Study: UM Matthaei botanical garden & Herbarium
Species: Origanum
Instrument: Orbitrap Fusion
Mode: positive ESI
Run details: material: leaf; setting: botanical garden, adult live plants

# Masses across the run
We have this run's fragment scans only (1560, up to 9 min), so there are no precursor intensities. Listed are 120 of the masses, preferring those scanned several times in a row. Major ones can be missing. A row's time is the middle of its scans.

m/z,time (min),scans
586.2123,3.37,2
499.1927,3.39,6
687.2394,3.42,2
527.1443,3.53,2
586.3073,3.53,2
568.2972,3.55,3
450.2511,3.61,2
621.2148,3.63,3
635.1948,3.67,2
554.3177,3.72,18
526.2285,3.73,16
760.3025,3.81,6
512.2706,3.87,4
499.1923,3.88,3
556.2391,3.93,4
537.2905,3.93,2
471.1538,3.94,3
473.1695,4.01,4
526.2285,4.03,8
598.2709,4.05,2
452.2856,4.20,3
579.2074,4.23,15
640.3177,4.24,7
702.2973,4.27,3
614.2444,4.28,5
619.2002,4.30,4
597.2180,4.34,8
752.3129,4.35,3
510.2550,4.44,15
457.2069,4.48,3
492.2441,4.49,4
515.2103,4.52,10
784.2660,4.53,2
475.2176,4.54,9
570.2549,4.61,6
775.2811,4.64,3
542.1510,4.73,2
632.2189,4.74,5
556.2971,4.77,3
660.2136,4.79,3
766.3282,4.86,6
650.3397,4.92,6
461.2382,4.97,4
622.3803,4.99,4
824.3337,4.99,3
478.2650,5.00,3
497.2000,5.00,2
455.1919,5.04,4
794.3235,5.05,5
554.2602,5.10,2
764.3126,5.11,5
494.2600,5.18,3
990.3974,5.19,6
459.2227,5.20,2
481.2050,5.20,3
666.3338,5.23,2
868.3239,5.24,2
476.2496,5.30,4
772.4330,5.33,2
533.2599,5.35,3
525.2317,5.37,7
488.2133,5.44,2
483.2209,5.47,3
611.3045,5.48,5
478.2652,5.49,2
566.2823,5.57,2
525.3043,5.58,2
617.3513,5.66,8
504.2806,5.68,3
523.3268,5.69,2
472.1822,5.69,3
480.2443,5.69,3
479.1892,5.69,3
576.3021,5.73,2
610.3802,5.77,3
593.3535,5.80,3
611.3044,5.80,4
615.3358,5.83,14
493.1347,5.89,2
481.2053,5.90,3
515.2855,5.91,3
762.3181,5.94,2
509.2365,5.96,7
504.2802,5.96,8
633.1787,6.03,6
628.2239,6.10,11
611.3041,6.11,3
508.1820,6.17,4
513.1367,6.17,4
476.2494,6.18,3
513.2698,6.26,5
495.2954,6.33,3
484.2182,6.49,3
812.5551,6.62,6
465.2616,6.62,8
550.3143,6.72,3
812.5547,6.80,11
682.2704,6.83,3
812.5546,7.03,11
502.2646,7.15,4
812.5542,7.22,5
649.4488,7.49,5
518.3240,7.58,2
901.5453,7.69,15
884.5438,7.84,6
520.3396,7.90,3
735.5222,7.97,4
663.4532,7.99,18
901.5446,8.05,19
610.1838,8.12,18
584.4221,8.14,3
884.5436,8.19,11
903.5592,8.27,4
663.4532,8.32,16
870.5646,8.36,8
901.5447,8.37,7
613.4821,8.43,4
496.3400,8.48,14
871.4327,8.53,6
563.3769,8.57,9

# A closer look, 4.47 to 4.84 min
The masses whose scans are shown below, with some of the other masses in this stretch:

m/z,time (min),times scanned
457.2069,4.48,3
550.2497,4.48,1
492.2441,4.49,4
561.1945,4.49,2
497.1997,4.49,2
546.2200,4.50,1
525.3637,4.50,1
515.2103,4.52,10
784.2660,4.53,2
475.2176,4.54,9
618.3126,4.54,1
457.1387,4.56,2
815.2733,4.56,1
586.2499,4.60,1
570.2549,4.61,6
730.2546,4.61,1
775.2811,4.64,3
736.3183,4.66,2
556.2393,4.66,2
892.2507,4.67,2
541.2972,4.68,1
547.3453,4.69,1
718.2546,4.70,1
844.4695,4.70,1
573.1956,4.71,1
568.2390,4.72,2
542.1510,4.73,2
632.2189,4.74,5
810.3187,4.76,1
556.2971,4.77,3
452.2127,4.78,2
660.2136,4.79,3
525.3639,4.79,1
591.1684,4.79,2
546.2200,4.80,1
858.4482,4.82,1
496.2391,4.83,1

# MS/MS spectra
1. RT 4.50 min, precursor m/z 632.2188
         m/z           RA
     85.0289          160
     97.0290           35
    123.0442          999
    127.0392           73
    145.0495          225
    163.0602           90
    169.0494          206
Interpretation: Likely formula C27H34O16 ([M+NH4]+, ion C27H38NO16+). Confidence 0.99.
Fragment ions: 85.0289: C4H5O2+ | 123.0442: C7H7O2+ | 145.0495: C6H9O4+ | 163.0602: C6H11O5+ | 169.0494: C8H9O4+

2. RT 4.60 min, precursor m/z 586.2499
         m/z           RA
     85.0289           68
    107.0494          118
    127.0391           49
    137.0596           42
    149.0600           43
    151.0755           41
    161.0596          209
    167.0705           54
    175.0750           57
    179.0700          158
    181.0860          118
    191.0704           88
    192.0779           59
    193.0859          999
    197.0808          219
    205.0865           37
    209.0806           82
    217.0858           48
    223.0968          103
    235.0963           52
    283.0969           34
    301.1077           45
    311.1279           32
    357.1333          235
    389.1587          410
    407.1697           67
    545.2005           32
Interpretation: Likely formula C27H36O13 ([M+NH4]+, ion C27H40NO13+). Confidence 0.97.
Fragment ions: 85.0289: C4H5O2+ | 107.0494: C7H7O+ | 137.0596: C8H9O2+ | 149.0600: C9H9O2+ | 151.0755: C9H11O2+ | 161.0596: C10H9O2+ | 167.0705: C9H11O3+ | 175.0750: C11H11O2+ | 179.0700: C10H11O3+ | 181.0860: C10H13O3+ | 191.0704: C11H11O3+ | 193.0859: C11H13O3+ | 197.0808: C10H13O4+ | 209.0806: C11H13O4+ | 217.0858: C13H13O3+ | 223.0968: C12H15O4+ | 235.0963: C13H15O4+ | 301.1077: C17H17O5+ | 389.1587: C21H25O7+ | 407.1697: C21H27O8+

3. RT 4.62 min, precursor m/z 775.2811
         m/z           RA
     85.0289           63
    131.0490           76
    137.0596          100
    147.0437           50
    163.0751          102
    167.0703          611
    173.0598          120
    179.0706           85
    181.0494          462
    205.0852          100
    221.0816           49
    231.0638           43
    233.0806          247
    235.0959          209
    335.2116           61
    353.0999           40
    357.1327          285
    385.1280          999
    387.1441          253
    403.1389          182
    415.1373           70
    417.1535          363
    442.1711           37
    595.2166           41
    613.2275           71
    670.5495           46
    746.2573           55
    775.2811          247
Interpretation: The ion is C38H47O17+. Confidence 0.97. Likely class: Lignan glycosides.
Fragment ions: 85.0289: C4H5O2+ | 131.0490: C9H7O+ | 137.0596: C8H9O2+ | 147.0437: C9H7O2+ | 163.0751: C10H11O2+ | 167.0703: C9H11O3+ | 173.0598: C11H9O2+ | 179.0706: C10H11O3+ | 181.0494: C9H9O4+ | 205.0852: C12H13O3+ | 221.0816: C12H13O4+ | 233.0806: C13H13O4+ | 235.0959: C13H15O4+ | 357.1327: C20H21O6+ | 385.1280: C21H21O7+ | 387.1441: C21H23O7+ | 403.1389: C21H23O8+ | 415.1373: C22H23O8+ | 417.1535: C22H25O8+ | 595.2166: C32H35O11+ | 613.2275: C32H37O12+ | 775.2811: C38H47O17+ (precursor)

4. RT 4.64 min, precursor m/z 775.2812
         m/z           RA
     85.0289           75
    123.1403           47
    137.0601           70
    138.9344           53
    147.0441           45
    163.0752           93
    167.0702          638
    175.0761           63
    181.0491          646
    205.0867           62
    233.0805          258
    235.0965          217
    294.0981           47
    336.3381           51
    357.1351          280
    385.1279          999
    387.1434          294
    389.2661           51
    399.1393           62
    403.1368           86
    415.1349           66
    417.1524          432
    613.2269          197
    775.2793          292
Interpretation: The ion is C38H47O17+. Confidence 0.97. Likely class: Lignan glycosides.
Fragment ions: 85.0289: C4H5O2+ | 137.0601: C8H9O2+ | 147.0441: C9H7O2+ | 163.0752: C10H11O2+ | 167.0702: C9H11O3+ | 175.0761: C11H11O2+ | 181.0491: C9H9O4+ | 205.0867: C12H13O3+ | 233.0805: C13H13O4+ | 235.0965: C13H15O4+ | 357.1351: C20H21O6+ | 385.1279: C21H21O7+ | 387.1434: C21H23O7+ | 399.1393: C29H19O2+ | 415.1349: C29H19O3+ | 613.2269: C32H37O12+ | 775.2793: C38H47O17+ (precursor)

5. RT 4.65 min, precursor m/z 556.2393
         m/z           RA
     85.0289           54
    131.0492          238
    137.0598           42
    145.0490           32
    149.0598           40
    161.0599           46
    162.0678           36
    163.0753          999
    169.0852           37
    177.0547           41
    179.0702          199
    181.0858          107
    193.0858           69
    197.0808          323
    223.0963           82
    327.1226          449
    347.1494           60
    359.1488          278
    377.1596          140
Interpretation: Likely formula C26H34O12 ([M+NH4]+, ion C26H38NO12+). Confidence 0.99. Likely class: Lignan glycosides.
Fragment ions: 85.0289: C4H5O2+ | 131.0492: C9H7O+ | 137.0598: C8H9O2+ | 149.0598: C9H9O2+ | 161.0599: C10H9O2+ | 163.0753: C10H11O2+ | 177.0547: C10H9O3+ | 179.0702: C10H11O3+ | 181.0858: C10H13O3+ | 193.0858: C11H13O3+ | 197.0808: C10H13O4+ | 223.0963: C12H15O4+ | 347.1494: C19H23O6+ | 359.1488: C20H23O6+ | 377.1596: C20H25O7+

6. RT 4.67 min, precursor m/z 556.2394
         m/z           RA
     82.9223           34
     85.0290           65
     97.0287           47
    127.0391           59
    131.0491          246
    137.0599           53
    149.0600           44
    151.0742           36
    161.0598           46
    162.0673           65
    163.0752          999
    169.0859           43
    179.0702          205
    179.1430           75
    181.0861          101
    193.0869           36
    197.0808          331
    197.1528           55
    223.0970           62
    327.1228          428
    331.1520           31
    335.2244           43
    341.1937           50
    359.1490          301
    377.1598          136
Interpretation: Likely formula C26H34O12 ([M+NH4]+, ion C26H38NO12+). Confidence 0.98. Likely class: Lignan glycosides.
Fragment ions: 85.0290: C4H5O2+ | 97.0287: C5H5O2+ | 131.0491: C9H7O+ | 137.0599: C8H9O2+ | 149.0600: C9H9O2+ | 161.0598: C10H9O2+ | 163.0752: C10H11O2+ | 169.0859: C9H13O3+ | 179.0702: C10H11O3+ | 179.1430: C12H19O+ | 181.0861: C10H13O3+ | 197.0808: C10H13O4+ | 197.1528: C12H21O2+ | 223.0970: C12H15O4+ | 359.1490: C20H23O6+ | 377.1598: C20H25O7+

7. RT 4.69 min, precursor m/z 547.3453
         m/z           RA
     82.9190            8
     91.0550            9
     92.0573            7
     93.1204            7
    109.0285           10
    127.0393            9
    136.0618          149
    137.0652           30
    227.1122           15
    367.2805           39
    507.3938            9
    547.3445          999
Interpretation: Tentative composition C26H52NaO10+. Another ion of the same compound would help confirm this.

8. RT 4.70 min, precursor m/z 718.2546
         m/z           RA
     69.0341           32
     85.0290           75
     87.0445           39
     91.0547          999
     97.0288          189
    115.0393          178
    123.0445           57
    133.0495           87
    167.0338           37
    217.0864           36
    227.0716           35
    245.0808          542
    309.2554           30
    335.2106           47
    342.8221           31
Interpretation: Likely formula C31H40O18 ([M+NH4]+, ion C31H44NO18+). Confidence 0.97.
Fragment ions: 85.0290: C4H5O2+ | 91.0547: C7H7+ | 97.0288: C5H5O2+ | 115.0393: C5H7O3+ | 123.0445: C7H7O2+ | 133.0495: C5H9O4+ | 245.0808: C14H13O4+

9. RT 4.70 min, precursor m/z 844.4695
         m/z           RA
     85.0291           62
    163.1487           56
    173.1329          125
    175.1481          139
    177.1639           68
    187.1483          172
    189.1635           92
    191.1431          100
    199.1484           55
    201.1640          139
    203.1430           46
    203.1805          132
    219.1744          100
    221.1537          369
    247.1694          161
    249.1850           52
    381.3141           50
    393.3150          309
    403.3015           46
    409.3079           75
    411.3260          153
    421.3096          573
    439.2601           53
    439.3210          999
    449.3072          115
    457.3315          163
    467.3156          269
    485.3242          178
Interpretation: [M+NH4]+ of C42H66O16; probably 3-Glu-28-Glu Medicagenic acid (NMR), CC1(C)CCC2(C(=O)OC3OC(CO)C(O)C(O)C3O)CCC3(C)C(=CCC4C5(C)CC(O)C(OC6OC(CO)C(O)C(O)C6O)C(C)(C(=O)O)C5CCC43C)C2C1 or a near isomer. Confidence 0.84.
Fragment ions: 85.0291: C4H5O2+ | 163.1487: C12H19+ | 173.1329: C13H17+ | 175.1481: C13H19+ | 177.1639: C13H21+ | 187.1483: C14H19+ | 189.1635: C14H21+ | 191.1431: C13H19O+ | 199.1484: C15H19+ | 201.1640: C15H21+ | 203.1430: C14H19O+ | 203.1805: C15H23+ | 219.1744: C15H23O+ | 221.1537: C14H21O2+ | 247.1694: C16H23O2+ | 249.1850: C16H25O2+ | 381.3141: C27H41O+ | 393.3150: C28H41O+ | 403.3015: C29H39O+ | 411.3260: C28H43O2+ | 421.3096: C29H41O2+ | 439.3210: C29H43O3+ | 449.3072: C30H41O3+ | 457.3315: C29H45O4+ | 467.3156: C30H43O4+ | 485.3242: C30H45O5+

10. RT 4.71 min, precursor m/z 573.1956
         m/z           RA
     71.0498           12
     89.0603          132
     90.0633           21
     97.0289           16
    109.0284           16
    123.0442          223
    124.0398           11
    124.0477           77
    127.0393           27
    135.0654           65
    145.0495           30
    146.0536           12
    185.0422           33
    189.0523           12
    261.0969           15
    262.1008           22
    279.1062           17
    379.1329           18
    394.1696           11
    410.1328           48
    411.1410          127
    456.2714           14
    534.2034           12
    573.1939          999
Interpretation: Likely formula C27H34O12 ([M+Na]+, ion C27H34NaO12+). A better scan would help confirm this. Confidence 0.88.
Fragment ions: 71.0498: C4H7O+ | 89.0603: C4H9O2+ | 97.0289: C5H5O2+ | 109.0284: C6H5O2+ | 123.0442: C7H7O2+ | 135.0654: C5H11O4+ | 145.0495: C6H9O4+ | 185.0422: C6H10NaO5+ | 189.0523: C9H10NaO3+ | 261.0969: C11H17O7+ | 279.1062: C9H20NaO8+ | 410.1328: C21H23NaO7+• | 411.1410: C21H24NaO7+ | 573.1939: C27H34NaO12+ (precursor)

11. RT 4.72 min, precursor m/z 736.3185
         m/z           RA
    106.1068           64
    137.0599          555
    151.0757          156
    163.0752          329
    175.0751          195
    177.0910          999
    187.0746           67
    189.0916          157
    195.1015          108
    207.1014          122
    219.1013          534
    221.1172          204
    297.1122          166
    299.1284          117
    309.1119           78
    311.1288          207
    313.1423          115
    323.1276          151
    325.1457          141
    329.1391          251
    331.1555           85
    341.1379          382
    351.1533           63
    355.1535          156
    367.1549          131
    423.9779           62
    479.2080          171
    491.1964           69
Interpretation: Likely formula C36H46O15 ([M+NH4]+, ion C36H50NO15+). Confidence 0.96.
Fragment ions: 137.0599: C8H9O2+ | 151.0757: C9H11O2+ | 163.0752: C10H11O2+ | 175.0751: C11H11O2+ | 177.0910: C11H13O2+ | 187.0746: C12H11O2+ | 189.0916: C12H13O2+ | 195.1015: C11H15O3+ | 207.1014: C12H15O3+ | 219.1013: C13H15O3+ | 221.1172: C13H17O3+ | 297.1122: C18H17O4+ | 299.1284: C18H19O4+ | 309.1119: C19H17O4+ | 311.1288: C19H19O4+ | 313.1423: C19H21O4+ | 323.1276: C20H19O4+ | 325.1457: C23H19NO+• | 329.1391: C19H21O5+ | 331.1555: C19H23O5+ | 341.1379: C20H21O5+ | 355.1535: C21H23O5+ | 367.1549: C22H23O5+ | 479.2080: C28H31O7+ | 491.1964: C18H35O15+

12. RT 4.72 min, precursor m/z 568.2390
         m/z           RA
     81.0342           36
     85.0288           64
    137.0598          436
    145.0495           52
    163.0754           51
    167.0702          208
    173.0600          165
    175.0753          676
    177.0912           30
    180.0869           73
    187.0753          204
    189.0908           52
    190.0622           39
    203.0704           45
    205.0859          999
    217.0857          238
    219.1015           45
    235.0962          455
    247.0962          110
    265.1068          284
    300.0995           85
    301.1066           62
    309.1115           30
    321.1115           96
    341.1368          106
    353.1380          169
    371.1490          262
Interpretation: Comes out with scan 10, and together they fit one molecule, C27H34O12, as [M+Na]+ there and [M+NH4]+ here. [M+NH4]+ of C27H34O12; a weak lead is Isoeucommin A, COc1cc(C2OCC3C(c4cc(OC)c(O)c(OC)c4)OCC23)ccc1OC1OC(CO)C(O)C(O)C1O or something close to it. Confidence 0.52. Likely class: Lignan glycosides.
Fragment ions: 85.0288: C4H5O2+ | 137.0598: C8H9O2+ | 145.0495: C6H9O4+ | 163.0754: C10H11O2+ | 167.0702: C9H11O3+ | 173.0600: C11H9O2+ | 175.0753: C11H11O2+ | 180.0869: C6H14NO5+ | 187.0753: C12H11O2+ | 189.0908: C12H13O2+ | 203.0704: C12H11O3+ | 205.0859: C12H13O3+ | 217.0857: C13H13O3+ | 219.1015: C13H15O3+ | 235.0962: C13H15O4+ | 247.0962: C14H15O4+ | 265.1068: C14H17O5+ | 301.1066: C17H17O5+ | 371.1490: C21H23O6+
Possible structures for C27H34O12 [M+NH4]+ (probability): Isoeucommin A, COc1cc(C2OCC3C(c4cc(OC)c(O)c(OC)c4)OCC23)ccc1OC1OC(CO)C(O)C(O)C1O: 26% | Eucommin A, COc1cc(C2OCC3C(c4cc(OC)c(OC5OC(CO)C(O)C(O)C5O)c(OC)c4)OCC23)ccc1O: 11% | none of these: 63%

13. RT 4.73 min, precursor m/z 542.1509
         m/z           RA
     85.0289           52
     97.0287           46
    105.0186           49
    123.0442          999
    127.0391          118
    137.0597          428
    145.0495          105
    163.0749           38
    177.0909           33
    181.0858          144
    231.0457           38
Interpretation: Likely formula C23H24O14 ([M+NH4]+, ion C23H28NO14+). Confidence 0.99. Likely class: Organooxygen compounds.
Fragment ions: 85.0289: C4H5O2+ | 97.0287: C5H5O2+ | 105.0186: C3H5O4+ | 123.0442: C7H7O2+ | 137.0597: C8H9O2+ | 145.0495: C6H9O4+ | 181.0858: C10H13O3+

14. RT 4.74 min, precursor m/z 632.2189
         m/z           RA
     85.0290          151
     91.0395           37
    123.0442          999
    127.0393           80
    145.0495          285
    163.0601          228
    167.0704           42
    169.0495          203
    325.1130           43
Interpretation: Likely formula C27H34O16 ([M+NH4]+, ion C27H38NO16+). Confidence 0.99.
Fragment ions: 85.0290: C4H5O2+ | 123.0442: C7H7O2+ | 145.0495: C6H9O4+ | 163.0601: C6H11O5+ | 167.0704: C9H11O3+ | 169.0495: C8H9O4+ | 325.1130: C12H21O10+

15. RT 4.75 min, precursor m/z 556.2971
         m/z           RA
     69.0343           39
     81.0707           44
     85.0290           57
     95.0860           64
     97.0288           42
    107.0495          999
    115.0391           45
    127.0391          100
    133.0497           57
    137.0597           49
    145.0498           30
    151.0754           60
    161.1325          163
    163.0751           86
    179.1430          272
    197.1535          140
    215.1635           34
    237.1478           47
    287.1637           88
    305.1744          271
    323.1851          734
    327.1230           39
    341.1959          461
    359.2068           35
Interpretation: Likely formula C24H42O13 ([M+NH4]+, ion C24H46NO13+). Confidence 0.85.
Fragment ions: 81.0707: C6H9+ | 85.0290: C4H5O2+ | 95.0860: C7H11+ | 97.0288: C5H5O2+ | 107.0495: C7H7O+ | 115.0391: C5H7O3+ | 133.0497: C5H9O4+ | 137.0597: C8H9O2+ | 151.0754: C9H11O2+ | 161.1325: C12H17+ | 163.0751: C10H11O2+ | 179.1430: C12H19O+ | 197.1535: C12H21O2+ | 237.1478: C14H21O3+ | 287.1637: C18H23O3+ | 305.1744: C18H25O4+

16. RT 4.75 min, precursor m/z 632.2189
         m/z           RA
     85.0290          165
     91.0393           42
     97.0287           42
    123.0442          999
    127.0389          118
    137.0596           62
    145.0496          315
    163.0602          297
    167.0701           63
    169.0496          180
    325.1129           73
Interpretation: Likely formula C27H34O16 ([M+NH4]+, ion C27H38NO16+). Confidence 0.99.
Fragment ions: 85.0290: C4H5O2+ | 91.0393: C3H7O3+ | 97.0287: C5H5O2+ | 123.0442: C7H7O2+ | 137.0596: C8H9O2+ | 145.0496: C6H9O4+ | 163.0602: C6H11O5+ | 167.0701: C9H11O3+ | 169.0496: C8H9O4+ | 325.1129: C12H21O10+

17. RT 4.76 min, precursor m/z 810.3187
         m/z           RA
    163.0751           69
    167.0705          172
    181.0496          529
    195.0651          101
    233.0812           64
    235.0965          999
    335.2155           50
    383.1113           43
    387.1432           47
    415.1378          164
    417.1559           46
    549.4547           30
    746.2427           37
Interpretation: Likely formula C38H48O18 ([M+NH4]+, ion C38H52NO18+). Confidence 0.95. Likely class: Lignan glycosides.
Fragment ions: 163.0751: C10H11O2+ | 167.0705: C9H11O3+ | 181.0496: C9H9O4+ | 195.0651: C10H11O4+ | 233.0812: C13H13O4+ | 235.0965: C13H15O4+ | 383.1113: C21H19O7+ | 387.1432: C21H23O7+ | 415.1378: C22H23O8+ | 417.1559: C22H25O8+

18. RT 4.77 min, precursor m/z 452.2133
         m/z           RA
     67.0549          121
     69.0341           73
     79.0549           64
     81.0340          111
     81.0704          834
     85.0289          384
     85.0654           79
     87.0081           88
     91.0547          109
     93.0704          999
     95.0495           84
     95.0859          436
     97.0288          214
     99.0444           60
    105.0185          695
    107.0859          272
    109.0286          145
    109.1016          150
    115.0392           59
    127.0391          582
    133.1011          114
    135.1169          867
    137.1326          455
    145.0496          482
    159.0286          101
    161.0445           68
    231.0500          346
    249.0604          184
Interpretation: Likely formula C19H30O11 ([M+NH4]+, ion C19H34NO11+). Confidence 0.99.
Fragment ions: 67.0549: C5H7+ | 69.0341: C4H5O+ | 79.0549: C6H7+ | 81.0340: C5H5O+ | 81.0704: C6H9+ | 85.0289: C4H5O2+ | 85.0654: C5H9O+ | 87.0081: C3H3O3+ | 91.0547: C7H7+ | 93.0704: C7H9+ | 95.0495: C6H7O+ | 95.0859: C7H11+ | 97.0288: C5H5O2+ | 99.0444: C5H7O2+ | 105.0185: C3H5O4+ | 107.0859: C8H11+ | 109.0286: C6H5O2+ | 109.1016: C8H13+ | 115.0392: C5H7O3+ | 133.1011: C10H13+ | 135.1169: C10H15+ | 137.1326: C10H17+ | 145.0496: C6H9O4+ | 159.0286: C6H7O5+ | 161.0445: C6H9O5+ | 231.0500: C9H11O7+ | 249.0604: C9H13O8+

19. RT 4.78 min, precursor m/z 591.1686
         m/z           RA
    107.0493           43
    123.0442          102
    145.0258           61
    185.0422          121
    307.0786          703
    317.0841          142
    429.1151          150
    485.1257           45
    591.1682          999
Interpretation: The ion is C26H32NaO14+. Confidence 1.00.
Fragment ions: 107.0493: C7H7O+ | 123.0442: C7H7O2+ | 145.0258: C7H6NaO2+ | 185.0422: C6H10NaO5+ | 307.0786: C13H16NaO7+ | 317.0841: C11H18NaO9+ | 429.1151: C20H22NaO9+ | 485.1257: C19H26NaO13+ | 591.1682: C26H32NaO14+ (precursor)

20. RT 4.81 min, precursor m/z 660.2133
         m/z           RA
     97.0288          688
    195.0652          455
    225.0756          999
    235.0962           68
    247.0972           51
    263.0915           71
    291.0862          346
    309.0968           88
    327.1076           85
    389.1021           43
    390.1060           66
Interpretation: Likely formula C28H34O17 ([M+NH4]+, ion C28H38NO17+). Confidence 0.96. Likely class: Tannins.
Fragment ions: 97.0288: C5H5O2+ | 195.0652: C10H11O4+ | 225.0756: C11H13O5+ | 235.0962: C13H15O4+ | 247.0972: C14H15O4+ | 263.0915: C14H15O5+ | 291.0862: C15H15O6+ | 309.0968: C15H17O7+ | 327.1076: C15H19O8+
Possible structures for C28H34O17 [M+NH4]+ (probability): COc1cc(C(=O)OCC2(O)COC(OC3C(Oc4ccc(O)c(C(=O)O)c4)OC(CO)C(O)C3O)C2O)cc(OC)c1OC (in silico): 14% | COc1cc(C(=O)O)ccc1OC1OC(CO)C(O)C(O)C1OC1OCC(O)(COC(=O)c2cc(OC)c(O)c(OC)c2)C1O: 5% | none of these: 81%

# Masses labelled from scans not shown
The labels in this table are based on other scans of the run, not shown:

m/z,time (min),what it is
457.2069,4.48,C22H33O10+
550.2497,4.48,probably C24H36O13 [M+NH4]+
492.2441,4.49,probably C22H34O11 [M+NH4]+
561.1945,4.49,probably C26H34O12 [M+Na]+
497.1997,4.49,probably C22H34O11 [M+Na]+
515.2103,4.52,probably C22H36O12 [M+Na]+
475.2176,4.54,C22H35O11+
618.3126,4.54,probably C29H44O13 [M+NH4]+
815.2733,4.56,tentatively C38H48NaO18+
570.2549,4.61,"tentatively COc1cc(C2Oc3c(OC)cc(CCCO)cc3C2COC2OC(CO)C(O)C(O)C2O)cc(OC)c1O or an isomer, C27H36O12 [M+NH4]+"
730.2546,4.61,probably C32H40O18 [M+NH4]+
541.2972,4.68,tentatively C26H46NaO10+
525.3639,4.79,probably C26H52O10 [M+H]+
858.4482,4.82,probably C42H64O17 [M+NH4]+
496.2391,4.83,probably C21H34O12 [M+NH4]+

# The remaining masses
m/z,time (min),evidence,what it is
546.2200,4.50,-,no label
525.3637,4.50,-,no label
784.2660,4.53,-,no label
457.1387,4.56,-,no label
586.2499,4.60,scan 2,probably C27H36O13 [M+NH4]+
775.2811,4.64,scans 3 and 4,C38H47O17+
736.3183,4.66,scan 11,probably C36H46O15 [M+NH4]+
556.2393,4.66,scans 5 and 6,probably C26H34O12 [M+NH4]+
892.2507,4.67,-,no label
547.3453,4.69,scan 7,tentatively C26H52NaO10+
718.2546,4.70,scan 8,probably C31H40O18 [M+NH4]+
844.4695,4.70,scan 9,"likely 3-Glu-28-Glu Medicagenic acid (NMR) or an isomer, C42H66O16 [M+NH4]+"
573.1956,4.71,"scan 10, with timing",probably [M+Na]+ of the molecule that gives 568.2390 (tentatively Isoeucommin A or an isomer)
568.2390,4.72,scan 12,"tentatively Isoeucommin A or an isomer, C27H34O12 [M+NH4]+"
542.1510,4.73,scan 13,probably C23H24O14 [M+NH4]+
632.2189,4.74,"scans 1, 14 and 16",probably C27H34O16 [M+NH4]+
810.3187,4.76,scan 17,probably C38H48O18 [M+NH4]+
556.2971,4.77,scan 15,probably C24H42O13 [M+NH4]+
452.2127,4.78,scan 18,probably C19H30O11 [M+NH4]+
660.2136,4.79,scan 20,probably C28H34O17 [M+NH4]+
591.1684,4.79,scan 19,C26H32NaO14+
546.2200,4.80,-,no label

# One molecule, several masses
- At 4.72 min, 2 masses probably come from one molecule, tentatively Isoeucommin A or an isomer (C27H34O12): 568.2390 [M+NH4]+ and 573.1956 [M+Na]+.